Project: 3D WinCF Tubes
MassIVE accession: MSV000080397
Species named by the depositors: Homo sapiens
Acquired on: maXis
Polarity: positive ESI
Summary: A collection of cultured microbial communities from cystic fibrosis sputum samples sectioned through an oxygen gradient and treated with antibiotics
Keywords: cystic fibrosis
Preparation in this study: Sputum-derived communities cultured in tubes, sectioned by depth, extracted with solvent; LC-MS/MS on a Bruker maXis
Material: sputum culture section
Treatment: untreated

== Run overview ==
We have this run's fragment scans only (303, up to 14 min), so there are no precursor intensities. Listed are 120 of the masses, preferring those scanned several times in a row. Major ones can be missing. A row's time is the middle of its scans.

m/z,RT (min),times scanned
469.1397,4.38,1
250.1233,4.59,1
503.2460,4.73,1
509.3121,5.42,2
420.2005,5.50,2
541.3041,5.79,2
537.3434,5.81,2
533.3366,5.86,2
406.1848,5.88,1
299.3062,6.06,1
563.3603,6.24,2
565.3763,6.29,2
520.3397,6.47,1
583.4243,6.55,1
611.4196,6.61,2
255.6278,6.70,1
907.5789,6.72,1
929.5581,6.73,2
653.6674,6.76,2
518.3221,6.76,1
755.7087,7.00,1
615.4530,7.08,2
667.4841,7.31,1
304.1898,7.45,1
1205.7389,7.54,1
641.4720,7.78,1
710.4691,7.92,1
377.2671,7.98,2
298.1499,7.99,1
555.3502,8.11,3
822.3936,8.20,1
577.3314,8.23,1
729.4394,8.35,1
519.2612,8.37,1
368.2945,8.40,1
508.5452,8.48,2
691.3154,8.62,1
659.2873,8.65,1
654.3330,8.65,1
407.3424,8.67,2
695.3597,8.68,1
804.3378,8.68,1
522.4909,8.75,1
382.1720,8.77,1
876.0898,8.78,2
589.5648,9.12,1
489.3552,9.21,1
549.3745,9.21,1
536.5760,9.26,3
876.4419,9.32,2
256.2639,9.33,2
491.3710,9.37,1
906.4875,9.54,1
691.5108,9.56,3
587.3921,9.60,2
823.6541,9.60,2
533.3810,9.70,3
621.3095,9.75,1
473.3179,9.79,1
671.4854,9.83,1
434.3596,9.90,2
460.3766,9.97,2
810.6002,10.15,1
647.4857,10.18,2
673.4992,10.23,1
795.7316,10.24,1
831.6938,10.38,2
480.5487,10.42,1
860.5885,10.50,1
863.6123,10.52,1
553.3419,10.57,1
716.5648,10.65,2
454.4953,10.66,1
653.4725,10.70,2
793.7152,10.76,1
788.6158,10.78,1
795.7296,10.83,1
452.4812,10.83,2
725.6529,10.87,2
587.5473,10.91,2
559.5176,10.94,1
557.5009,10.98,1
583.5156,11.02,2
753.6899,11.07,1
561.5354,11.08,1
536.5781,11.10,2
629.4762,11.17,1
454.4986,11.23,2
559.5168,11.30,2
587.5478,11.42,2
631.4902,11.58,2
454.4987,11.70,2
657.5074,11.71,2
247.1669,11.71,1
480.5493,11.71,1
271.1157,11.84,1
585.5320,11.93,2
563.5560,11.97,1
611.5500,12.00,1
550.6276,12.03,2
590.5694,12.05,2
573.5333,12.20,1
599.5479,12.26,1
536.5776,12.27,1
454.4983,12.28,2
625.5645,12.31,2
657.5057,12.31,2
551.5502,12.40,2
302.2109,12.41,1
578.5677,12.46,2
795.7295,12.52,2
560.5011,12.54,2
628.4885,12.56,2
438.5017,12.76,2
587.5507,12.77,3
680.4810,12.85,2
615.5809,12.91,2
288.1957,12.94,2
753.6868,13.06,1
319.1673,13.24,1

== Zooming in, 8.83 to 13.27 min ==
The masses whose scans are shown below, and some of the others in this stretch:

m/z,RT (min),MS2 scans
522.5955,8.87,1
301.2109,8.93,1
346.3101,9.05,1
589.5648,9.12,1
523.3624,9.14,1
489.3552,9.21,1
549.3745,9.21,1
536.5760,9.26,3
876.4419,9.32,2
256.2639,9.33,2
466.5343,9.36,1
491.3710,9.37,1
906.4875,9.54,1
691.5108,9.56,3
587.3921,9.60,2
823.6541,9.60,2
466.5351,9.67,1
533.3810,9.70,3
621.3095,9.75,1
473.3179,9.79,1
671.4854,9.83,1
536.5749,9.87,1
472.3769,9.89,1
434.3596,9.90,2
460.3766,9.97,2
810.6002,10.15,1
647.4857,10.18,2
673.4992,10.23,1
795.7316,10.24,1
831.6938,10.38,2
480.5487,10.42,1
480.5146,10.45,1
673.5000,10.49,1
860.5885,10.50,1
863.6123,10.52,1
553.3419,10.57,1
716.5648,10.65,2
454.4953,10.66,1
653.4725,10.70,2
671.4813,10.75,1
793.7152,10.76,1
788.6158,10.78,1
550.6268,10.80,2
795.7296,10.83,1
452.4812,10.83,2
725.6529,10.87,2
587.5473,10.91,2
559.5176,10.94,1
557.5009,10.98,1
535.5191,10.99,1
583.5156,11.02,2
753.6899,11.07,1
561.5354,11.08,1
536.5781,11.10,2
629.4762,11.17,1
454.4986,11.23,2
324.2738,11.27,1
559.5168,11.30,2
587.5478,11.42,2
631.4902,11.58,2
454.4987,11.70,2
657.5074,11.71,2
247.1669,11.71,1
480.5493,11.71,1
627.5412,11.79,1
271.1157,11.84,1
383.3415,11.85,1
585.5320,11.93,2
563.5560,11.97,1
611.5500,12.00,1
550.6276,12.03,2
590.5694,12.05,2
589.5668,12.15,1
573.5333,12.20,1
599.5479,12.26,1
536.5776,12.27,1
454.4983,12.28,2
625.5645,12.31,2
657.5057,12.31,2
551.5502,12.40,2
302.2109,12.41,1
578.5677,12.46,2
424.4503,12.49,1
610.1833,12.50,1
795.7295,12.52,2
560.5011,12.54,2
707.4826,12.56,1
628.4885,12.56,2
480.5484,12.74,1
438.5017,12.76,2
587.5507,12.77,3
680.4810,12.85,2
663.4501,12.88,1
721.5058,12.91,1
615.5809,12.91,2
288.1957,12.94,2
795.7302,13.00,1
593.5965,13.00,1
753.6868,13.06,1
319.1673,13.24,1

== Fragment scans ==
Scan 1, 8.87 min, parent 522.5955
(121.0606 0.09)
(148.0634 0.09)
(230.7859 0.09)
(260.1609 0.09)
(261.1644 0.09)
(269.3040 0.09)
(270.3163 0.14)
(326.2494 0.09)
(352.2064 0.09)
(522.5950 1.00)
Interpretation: Ion formula probably C36H76N+.

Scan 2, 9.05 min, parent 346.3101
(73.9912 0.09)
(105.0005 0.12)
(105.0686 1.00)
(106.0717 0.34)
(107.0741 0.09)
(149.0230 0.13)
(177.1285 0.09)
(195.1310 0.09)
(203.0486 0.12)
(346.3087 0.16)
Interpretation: Ion formula probably C23H40NO+. Confidence 0.64.
Annotated peaks:
  m/z 105.0686 C8H9+
  m/z 346.3087 precursor

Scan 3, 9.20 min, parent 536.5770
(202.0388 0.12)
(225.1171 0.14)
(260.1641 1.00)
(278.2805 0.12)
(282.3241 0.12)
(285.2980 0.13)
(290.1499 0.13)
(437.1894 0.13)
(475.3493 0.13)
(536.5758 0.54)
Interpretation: Ion formula probably C36H74NO+. This scan alone may not settle the call. Some main peaks are unassigned, so the spectrum may be mixed.

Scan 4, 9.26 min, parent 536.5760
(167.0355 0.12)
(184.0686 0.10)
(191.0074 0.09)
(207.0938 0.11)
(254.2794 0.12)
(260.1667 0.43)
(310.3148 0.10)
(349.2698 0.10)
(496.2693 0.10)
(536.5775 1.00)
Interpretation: Ion formula probably C36H74NO+. This scan alone may not settle the call.

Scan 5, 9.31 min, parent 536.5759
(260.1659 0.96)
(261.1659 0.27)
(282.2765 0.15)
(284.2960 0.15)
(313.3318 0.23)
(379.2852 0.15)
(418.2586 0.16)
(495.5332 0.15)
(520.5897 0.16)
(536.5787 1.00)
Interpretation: Ion formula probably C36H74NO+. This scan alone may not settle the call. Some main peaks are unassigned, so the spectrum may be mixed.

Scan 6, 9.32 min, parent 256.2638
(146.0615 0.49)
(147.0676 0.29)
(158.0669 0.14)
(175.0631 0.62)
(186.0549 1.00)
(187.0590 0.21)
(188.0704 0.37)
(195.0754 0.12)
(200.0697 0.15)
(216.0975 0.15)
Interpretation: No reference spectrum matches. No confident formula.

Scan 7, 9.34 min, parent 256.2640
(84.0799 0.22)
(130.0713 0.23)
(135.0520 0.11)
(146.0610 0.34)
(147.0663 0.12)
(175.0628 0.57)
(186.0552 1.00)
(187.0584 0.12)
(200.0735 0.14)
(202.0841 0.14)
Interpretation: Ion formula probably C16H34NO+. The call may need more than this one scan. Some main peaks are unassigned, so the spectrum may be mixed.

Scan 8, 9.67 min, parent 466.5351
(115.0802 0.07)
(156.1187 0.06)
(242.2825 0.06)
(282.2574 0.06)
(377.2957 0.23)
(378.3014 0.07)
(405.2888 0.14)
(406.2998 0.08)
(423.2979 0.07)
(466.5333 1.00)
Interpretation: Ion formula probably C32H68N+. This scan alone may not settle the call.

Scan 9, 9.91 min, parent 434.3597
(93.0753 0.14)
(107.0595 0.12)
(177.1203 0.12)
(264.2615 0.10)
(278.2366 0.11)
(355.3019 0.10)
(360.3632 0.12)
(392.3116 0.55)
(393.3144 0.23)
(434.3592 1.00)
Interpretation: Ion formula probably C27H48NO3+. This scan alone may not settle the call.

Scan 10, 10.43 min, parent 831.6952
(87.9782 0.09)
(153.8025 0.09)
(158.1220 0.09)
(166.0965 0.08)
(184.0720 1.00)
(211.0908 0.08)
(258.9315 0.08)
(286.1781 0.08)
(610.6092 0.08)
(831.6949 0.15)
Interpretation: Tentatively the lipid SM 42:0;O4 (C47H97N2O8P, [M+H-H2O]+). Confidence 0.60.
Annotated peaks:
  m/z 184.0720 C5H15NO4P+
  m/z 610.6092 C39H80NO3+
  m/z 831.6949 precursor

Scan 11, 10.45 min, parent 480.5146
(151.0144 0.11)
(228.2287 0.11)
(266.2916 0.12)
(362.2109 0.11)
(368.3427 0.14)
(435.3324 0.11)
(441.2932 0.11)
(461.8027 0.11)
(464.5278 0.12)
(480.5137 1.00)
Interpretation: Ion formula probably C32H66NO+. This scan alone may not settle the call.

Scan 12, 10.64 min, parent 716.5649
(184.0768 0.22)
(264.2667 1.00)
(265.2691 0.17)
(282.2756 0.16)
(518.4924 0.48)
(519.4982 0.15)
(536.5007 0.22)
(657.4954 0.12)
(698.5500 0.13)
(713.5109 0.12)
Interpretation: Likely formula C40H77NO9 ([M+H]+, ion C40H78NO9+). Confidence 0.94. Class: Sphingolipids.
Annotated peaks:
  m/z 264.2667 C18H34N+
  m/z 518.4924 C34H64NO2+
  m/z 536.5007 C34H66NO3+
  m/z 657.4954 C37H69O9+
  m/z 698.5500 C40H76NO8+

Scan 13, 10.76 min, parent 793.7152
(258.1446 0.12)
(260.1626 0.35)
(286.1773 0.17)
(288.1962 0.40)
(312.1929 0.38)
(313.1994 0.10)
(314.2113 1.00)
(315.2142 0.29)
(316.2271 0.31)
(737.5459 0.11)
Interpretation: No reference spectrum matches. No confident formula.

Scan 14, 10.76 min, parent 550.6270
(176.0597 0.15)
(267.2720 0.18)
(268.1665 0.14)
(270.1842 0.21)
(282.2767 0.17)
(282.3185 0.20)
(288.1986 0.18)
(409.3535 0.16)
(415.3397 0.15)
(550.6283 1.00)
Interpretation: Ion formula probably C38H80N+. This scan alone may not settle the call. Some main peaks are unassigned, so the spectrum may be mixed.

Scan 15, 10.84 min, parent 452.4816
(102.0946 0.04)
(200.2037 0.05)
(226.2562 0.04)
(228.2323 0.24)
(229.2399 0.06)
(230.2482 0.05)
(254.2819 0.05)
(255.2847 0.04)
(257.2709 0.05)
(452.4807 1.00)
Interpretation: Ion formula probably C30H62NO+.

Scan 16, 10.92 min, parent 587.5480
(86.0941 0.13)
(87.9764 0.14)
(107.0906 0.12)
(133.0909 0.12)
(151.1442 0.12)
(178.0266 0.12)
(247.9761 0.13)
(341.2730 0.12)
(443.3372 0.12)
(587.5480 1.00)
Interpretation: Ion formula probably C36H72N2NaO2+. Another ion of the same compound would help confirm this.

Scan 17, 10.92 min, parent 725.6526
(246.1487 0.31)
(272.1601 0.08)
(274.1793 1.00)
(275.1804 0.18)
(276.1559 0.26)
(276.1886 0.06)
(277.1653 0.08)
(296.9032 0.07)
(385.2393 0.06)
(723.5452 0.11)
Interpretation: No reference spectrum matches. No confident formula.

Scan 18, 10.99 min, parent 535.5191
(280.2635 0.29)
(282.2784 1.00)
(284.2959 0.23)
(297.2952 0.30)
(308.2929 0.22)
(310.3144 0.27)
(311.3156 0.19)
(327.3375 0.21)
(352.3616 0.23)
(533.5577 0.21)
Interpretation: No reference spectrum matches. Tentative formulas, best first: C34H67N2O2+, score 0.28.

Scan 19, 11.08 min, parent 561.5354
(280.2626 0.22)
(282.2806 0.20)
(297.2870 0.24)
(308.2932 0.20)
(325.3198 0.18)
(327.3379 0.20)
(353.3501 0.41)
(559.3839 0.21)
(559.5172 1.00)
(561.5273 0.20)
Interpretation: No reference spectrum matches. Tentative formulas, best first: C36H69N2O2+, score 0.45.

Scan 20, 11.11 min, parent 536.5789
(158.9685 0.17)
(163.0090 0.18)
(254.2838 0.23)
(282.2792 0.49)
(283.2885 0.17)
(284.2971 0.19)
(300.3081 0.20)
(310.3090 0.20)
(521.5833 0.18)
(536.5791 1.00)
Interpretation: Ion formula probably C36H74NO+. This scan alone may not settle the call. Some main peaks are unassigned, so the spectrum may be mixed.

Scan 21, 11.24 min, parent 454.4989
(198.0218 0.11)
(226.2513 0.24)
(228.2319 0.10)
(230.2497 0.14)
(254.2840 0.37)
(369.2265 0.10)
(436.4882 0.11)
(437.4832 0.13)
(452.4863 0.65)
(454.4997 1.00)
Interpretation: Ion formula probably C30H64NO+. This scan alone may not settle the call.

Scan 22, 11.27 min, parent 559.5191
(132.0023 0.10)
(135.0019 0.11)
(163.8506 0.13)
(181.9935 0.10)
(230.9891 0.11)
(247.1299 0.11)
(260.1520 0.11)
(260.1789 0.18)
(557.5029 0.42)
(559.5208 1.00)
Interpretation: Composition C34H68N2NaO2+; not identified further. Another ion of the same compound would help confirm this.

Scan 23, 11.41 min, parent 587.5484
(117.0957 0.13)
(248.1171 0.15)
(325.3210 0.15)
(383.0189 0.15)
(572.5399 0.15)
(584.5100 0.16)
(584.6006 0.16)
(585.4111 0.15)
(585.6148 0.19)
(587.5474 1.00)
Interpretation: Ion formula probably C36H72N2NaO2+. Another ion of the same compound would help confirm this. Some main peaks are unassigned, so the spectrum may be mixed.

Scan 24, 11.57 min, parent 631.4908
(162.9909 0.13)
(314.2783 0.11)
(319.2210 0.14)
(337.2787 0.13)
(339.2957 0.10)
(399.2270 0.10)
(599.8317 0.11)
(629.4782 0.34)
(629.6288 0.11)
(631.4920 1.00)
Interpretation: Ion formula probably C39H67O6+. This scan alone may not settle the call.

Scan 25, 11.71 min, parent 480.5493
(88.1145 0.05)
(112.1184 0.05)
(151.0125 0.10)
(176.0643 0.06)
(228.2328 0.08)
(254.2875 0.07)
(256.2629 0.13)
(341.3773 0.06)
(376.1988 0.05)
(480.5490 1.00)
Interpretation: Ion formula probably C33H70N+. This scan alone may not settle the call.

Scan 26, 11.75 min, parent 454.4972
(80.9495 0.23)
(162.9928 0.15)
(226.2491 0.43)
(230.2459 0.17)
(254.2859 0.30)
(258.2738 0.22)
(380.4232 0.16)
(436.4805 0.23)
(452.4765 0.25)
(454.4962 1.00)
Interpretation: Ion formula probably C30H64NO+. This scan alone may not settle the call. Some main peaks are unassigned, so the spectrum may be mixed.

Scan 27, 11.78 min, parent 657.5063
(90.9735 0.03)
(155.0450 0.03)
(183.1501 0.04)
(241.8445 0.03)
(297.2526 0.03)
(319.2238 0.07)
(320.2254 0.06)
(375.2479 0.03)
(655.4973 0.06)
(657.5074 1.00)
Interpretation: Ion formula probably C39H70NaO6+. Another ion of the same compound would help confirm this.

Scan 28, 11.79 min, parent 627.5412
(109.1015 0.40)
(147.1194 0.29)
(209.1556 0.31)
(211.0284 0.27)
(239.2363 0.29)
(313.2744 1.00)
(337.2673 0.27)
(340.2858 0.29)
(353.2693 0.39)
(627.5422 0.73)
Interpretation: Ion formula probably C37H72NO6+. The selected precursor is its M+1 isotope peak.

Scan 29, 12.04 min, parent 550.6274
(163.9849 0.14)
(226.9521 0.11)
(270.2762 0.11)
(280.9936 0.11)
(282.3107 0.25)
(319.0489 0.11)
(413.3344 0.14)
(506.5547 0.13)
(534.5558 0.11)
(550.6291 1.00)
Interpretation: Ion formula probably C38H80N+. This scan alone may not settle the call. Some main peaks are unassigned, so the spectrum may be mixed.

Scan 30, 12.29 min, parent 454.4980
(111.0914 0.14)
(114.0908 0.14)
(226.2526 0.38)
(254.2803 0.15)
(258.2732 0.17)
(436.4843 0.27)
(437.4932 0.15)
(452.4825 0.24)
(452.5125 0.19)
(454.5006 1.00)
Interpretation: Ion formula probably C30H64NO+. Some main peaks are unassigned, so the spectrum may be mixed.

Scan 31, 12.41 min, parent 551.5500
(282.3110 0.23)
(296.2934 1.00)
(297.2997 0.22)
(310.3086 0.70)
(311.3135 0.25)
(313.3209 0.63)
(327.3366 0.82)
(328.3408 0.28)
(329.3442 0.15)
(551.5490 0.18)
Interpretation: Ion formula probably C35H71N2O2+. Confidence 0.58.
Annotated peaks:
  m/z 296.2934 C19H38NO+
  m/z 310.3086 C20H40NO+
  m/z 313.3209 C19H41N2O+
  m/z 327.3366 C20H43N2O+
  m/z 551.5490 precursor
Structure candidates for C35H70N2O2 [M+H]+, most likely first:
  N-[3-(hexadecanoylamino)propyl]hexadecanamide, CCCCCCCCCCCCCCCC(=O)NCCCNC(=O)CCCCCCCCCCCCCCC: 20%
  N-[(hexadecanoylamino)methyl]octadecanamide, CCCCCCCCCCCCCCCCCC(=O)NCNC(=O)CCCCCCCCCCCCCCC: 16%
  N-[2-(hexadecanoylamino)propyl]hexadecanamide, CCCCCCCCCCCCCCCC(=O)NCC(C)NC(=O)CCCCCCCCCCCCCCC: 16%
  not listed: 48%

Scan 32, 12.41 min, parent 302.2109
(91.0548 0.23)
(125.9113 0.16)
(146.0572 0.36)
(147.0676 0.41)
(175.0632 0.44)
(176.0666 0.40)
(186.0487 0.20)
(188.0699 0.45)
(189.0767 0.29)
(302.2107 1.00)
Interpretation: Composition C19H28NO2+; not identified further.

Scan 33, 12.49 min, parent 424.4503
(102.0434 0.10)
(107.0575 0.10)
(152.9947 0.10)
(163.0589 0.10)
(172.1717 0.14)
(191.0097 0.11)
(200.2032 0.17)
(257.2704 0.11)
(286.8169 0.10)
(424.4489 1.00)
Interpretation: Ion formula probably C28H58NO+. This scan alone may not settle the call.

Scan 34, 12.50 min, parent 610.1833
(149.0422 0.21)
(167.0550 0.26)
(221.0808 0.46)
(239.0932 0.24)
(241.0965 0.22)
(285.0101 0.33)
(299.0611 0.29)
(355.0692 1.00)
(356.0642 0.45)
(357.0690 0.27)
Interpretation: Reads as siloxane background ion. This scan alone may not settle the call. Confidence 0.93.

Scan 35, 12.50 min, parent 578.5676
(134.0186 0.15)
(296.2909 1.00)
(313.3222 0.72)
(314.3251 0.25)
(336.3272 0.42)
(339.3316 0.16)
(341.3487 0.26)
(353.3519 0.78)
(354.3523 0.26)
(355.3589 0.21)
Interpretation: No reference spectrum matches. No confident formula.

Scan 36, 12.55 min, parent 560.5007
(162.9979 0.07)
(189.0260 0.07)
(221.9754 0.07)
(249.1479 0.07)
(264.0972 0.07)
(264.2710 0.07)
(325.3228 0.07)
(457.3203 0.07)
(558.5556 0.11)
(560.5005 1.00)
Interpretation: Composition C34H67NNaO3+; not identified further. Another ion of the same compound would help confirm this.

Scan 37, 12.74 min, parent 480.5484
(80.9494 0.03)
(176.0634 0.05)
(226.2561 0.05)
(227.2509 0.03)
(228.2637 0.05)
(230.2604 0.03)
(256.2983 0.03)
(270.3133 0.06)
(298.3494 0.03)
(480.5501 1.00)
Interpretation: Ion formula probably C33H70N+. This scan alone may not settle the call.

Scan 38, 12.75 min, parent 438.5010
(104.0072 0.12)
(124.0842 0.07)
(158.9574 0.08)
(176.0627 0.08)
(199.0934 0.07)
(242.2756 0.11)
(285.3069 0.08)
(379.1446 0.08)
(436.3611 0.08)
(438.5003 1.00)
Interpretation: Ion formula probably C30H64N+. This scan alone may not settle the call.

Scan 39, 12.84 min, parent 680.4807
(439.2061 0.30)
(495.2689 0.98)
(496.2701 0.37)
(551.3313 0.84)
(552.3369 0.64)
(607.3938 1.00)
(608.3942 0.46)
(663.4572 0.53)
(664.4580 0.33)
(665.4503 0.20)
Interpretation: [M+NH4]+ of C42H63O4P, probably Tris(2,4-di-tert-butylphenyl)phosphate, CC(C)(C)c1ccc(OP(=O)(Oc2ccc(C(C)(C)C)cc2C(C)(C)C)Oc2ccc(C(C)(C)C)cc2C(C)(C)C)c(C(C)(C)C)c1. Confidence 0.76. Class: Organic phosphoric acids and derivatives.
Annotated peaks:
  m/z 551.3313 C34H48O4P+
  m/z 607.3938 C38H56O4P+
  m/z 663.4572 C42H64O4P+
Structure candidates for C42H63O4P [M+NH4]+, most likely first:
  Tris(2,4-di-tert-butylphenyl)phosphate, CC(C)(C)c1ccc(OP(=O)(Oc2ccc(C(C)(C)C)cc2C(C)(C)C)Oc2ccc(C(C)(C)C)cc2C(C)(C)C)c(C(C)(C)C)c1: 76%
  not listed: 24%

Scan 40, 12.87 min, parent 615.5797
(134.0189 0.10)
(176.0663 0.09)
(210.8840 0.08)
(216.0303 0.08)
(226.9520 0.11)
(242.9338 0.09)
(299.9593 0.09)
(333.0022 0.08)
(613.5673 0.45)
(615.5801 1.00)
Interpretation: Ion formula probably C38H76N2NaO2+. Another ion of the same compound would help confirm this.

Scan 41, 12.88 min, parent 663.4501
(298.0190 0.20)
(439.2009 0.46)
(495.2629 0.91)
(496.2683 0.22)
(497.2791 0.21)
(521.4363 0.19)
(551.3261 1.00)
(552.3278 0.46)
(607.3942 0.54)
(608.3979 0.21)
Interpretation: Elutes with scan 39, and the two masses fit one molecule, C42H63O4P, as [M+NH4]+ there and [M+H]+ here. Tentatively Tris(2,4-di-tert-butylphenyl)phosphate, CC(C)(C)c1ccc(OP(=O)(Oc2ccc(C(C)(C)C)cc2C(C)(C)C)Oc2ccc(C(C)(C)C)cc2C(C)(C)C)c(C(C)(C)C)c1 (C42H63O4P, [M+H]+).

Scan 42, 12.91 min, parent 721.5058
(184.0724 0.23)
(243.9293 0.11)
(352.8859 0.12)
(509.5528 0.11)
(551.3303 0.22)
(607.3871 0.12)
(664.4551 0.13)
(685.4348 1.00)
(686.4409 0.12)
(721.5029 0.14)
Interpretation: Ion formula probably C44H70N2O4P+. Another ion of the same compound would help confirm this. Some main peaks are unassigned, so the spectrum may be mixed.

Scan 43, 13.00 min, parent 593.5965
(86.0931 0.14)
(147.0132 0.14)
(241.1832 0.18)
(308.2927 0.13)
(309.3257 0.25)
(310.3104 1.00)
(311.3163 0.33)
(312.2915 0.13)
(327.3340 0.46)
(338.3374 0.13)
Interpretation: Ion formula probably C38H77N2O2+.

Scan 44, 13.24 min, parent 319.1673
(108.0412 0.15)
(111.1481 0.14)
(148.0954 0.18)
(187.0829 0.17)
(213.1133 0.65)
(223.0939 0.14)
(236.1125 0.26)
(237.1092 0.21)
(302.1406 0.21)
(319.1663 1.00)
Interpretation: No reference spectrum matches. No confident formula. Neutral losses: NH3 to 302.1406. By mass alone: 148.0954 C6H14NO3+.

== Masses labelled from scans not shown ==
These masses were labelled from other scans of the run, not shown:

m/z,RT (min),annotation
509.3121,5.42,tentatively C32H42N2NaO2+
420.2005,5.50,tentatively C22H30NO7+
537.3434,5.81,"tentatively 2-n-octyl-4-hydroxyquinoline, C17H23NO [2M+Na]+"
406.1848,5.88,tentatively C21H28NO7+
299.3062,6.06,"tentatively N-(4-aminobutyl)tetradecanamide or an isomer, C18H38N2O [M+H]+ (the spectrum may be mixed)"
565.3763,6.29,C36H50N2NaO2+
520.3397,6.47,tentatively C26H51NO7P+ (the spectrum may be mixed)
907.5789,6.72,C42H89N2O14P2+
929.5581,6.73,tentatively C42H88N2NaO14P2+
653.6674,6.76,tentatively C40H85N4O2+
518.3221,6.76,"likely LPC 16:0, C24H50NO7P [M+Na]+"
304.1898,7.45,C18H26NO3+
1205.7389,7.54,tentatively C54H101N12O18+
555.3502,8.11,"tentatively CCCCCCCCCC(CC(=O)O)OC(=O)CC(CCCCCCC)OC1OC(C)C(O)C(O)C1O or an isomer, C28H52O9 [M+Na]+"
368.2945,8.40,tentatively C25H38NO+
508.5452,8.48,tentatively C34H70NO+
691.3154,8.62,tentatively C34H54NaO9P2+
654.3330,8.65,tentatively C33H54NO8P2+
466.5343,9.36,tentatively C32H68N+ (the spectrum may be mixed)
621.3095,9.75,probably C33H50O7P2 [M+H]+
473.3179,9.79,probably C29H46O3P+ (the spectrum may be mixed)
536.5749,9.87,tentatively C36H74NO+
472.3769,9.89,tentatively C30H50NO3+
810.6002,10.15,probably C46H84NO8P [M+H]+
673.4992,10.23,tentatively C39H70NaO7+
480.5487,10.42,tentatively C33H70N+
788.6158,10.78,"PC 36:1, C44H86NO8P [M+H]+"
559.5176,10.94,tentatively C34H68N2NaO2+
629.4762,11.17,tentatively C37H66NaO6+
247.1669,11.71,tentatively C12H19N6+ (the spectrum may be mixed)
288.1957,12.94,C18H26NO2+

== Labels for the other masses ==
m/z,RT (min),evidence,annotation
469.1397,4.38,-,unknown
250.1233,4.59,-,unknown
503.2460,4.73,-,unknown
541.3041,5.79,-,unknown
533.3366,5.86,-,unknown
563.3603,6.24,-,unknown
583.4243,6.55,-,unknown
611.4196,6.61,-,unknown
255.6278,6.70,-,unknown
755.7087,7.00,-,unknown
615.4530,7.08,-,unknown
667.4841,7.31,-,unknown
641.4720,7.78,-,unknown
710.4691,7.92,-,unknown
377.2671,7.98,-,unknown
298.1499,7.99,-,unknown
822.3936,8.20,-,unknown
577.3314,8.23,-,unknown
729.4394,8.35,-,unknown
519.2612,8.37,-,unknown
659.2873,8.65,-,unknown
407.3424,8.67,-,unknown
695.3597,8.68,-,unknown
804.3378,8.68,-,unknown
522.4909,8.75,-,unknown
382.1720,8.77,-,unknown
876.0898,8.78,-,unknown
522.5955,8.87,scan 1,tentatively C36H76N+
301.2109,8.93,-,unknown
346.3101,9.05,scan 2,tentatively C23H40NO+
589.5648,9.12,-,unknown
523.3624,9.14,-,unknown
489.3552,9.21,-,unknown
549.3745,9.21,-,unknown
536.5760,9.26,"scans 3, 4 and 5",tentatively C36H74NO+ (the spectrum may be mixed)
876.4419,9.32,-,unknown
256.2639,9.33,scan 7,tentatively C16H34NO+ (the spectrum may be mixed)
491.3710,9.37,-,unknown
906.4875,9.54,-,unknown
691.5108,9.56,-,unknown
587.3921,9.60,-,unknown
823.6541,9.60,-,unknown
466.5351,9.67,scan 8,tentatively C32H68N+
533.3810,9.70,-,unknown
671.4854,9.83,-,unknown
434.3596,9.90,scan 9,tentatively C27H48NO3+
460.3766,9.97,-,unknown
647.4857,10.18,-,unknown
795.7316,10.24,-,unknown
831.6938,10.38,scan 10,"tentatively SM 42:0;O4, C47H97N2O8P [M+H-H2O]+"
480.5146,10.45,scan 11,tentatively C32H66NO+
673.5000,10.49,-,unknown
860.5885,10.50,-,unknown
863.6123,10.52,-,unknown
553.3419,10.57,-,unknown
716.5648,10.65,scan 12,probably C40H77NO9 [M+H]+
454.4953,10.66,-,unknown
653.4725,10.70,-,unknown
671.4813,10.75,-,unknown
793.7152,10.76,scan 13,unknown
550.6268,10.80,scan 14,tentatively C38H80N+ (the spectrum may be mixed)
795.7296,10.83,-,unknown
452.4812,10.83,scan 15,tentatively C30H62NO+
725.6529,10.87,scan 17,unknown
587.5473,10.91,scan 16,tentatively C36H72N2NaO2+
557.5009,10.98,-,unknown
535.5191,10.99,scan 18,unknown
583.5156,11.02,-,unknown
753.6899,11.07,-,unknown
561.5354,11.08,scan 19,unknown
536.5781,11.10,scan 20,tentatively C36H74NO+ (the spectrum may be mixed)
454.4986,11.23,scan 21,tentatively C30H64NO+
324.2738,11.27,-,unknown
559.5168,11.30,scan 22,probably C34H68N2NaO2+
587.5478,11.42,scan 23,tentatively C36H72N2NaO2+ (the spectrum may be mixed)
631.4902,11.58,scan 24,tentatively C39H67O6+
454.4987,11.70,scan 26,tentatively C30H64NO+ (the spectrum may be mixed)
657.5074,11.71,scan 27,tentatively C39H70NaO6+
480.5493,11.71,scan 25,tentatively C33H70N+
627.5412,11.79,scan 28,perhaps an isotope peak of C37H72NO6+
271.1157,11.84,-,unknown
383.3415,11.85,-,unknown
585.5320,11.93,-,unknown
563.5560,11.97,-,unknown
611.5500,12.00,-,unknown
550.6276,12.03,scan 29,tentatively C38H80N+ (the spectrum may be mixed)
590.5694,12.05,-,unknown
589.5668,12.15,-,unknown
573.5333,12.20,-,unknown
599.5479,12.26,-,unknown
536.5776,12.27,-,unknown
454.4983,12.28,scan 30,tentatively C30H64NO+ (the spectrum may be mixed)
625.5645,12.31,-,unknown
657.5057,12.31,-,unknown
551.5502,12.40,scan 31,tentatively C35H71N2O2+
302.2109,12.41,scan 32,probably C19H28NO2+
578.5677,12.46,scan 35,unknown
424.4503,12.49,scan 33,tentatively C28H58NO+
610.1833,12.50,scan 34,probably a siloxane background ion
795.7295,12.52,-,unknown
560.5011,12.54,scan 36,probably C34H67NNaO3+
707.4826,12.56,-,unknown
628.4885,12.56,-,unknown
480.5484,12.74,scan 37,tentatively C33H70N+
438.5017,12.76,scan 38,tentatively C30H64N+
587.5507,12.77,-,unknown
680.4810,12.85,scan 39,"likely Tris(2,4-di-tert-butylphenyl)phosphate, C42H63O4P [M+NH4]+, usually a lab contaminant"
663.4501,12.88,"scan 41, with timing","probably [M+H]+ of the molecule that gives 680.4810 (likely Tris(2,4-di-tert-butylphenyl)phosphate), usually a lab contaminant"
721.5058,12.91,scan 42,tentatively C44H70N2O4P+ (the spectrum may be mixed)
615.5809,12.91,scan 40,tentatively C38H76N2NaO2+
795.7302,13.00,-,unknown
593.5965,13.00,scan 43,tentatively C38H77N2O2+
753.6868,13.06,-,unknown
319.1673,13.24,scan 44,unknown

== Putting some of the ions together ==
- At 12.85 min, 2 masses probably come from one molecule, likely Tris(2,4-di-tert-butylphenyl)phosphate (C42H63O4P), usually a lab contaminant: 680.4810 [M+NH4]+ and 663.4501 [M+H]+.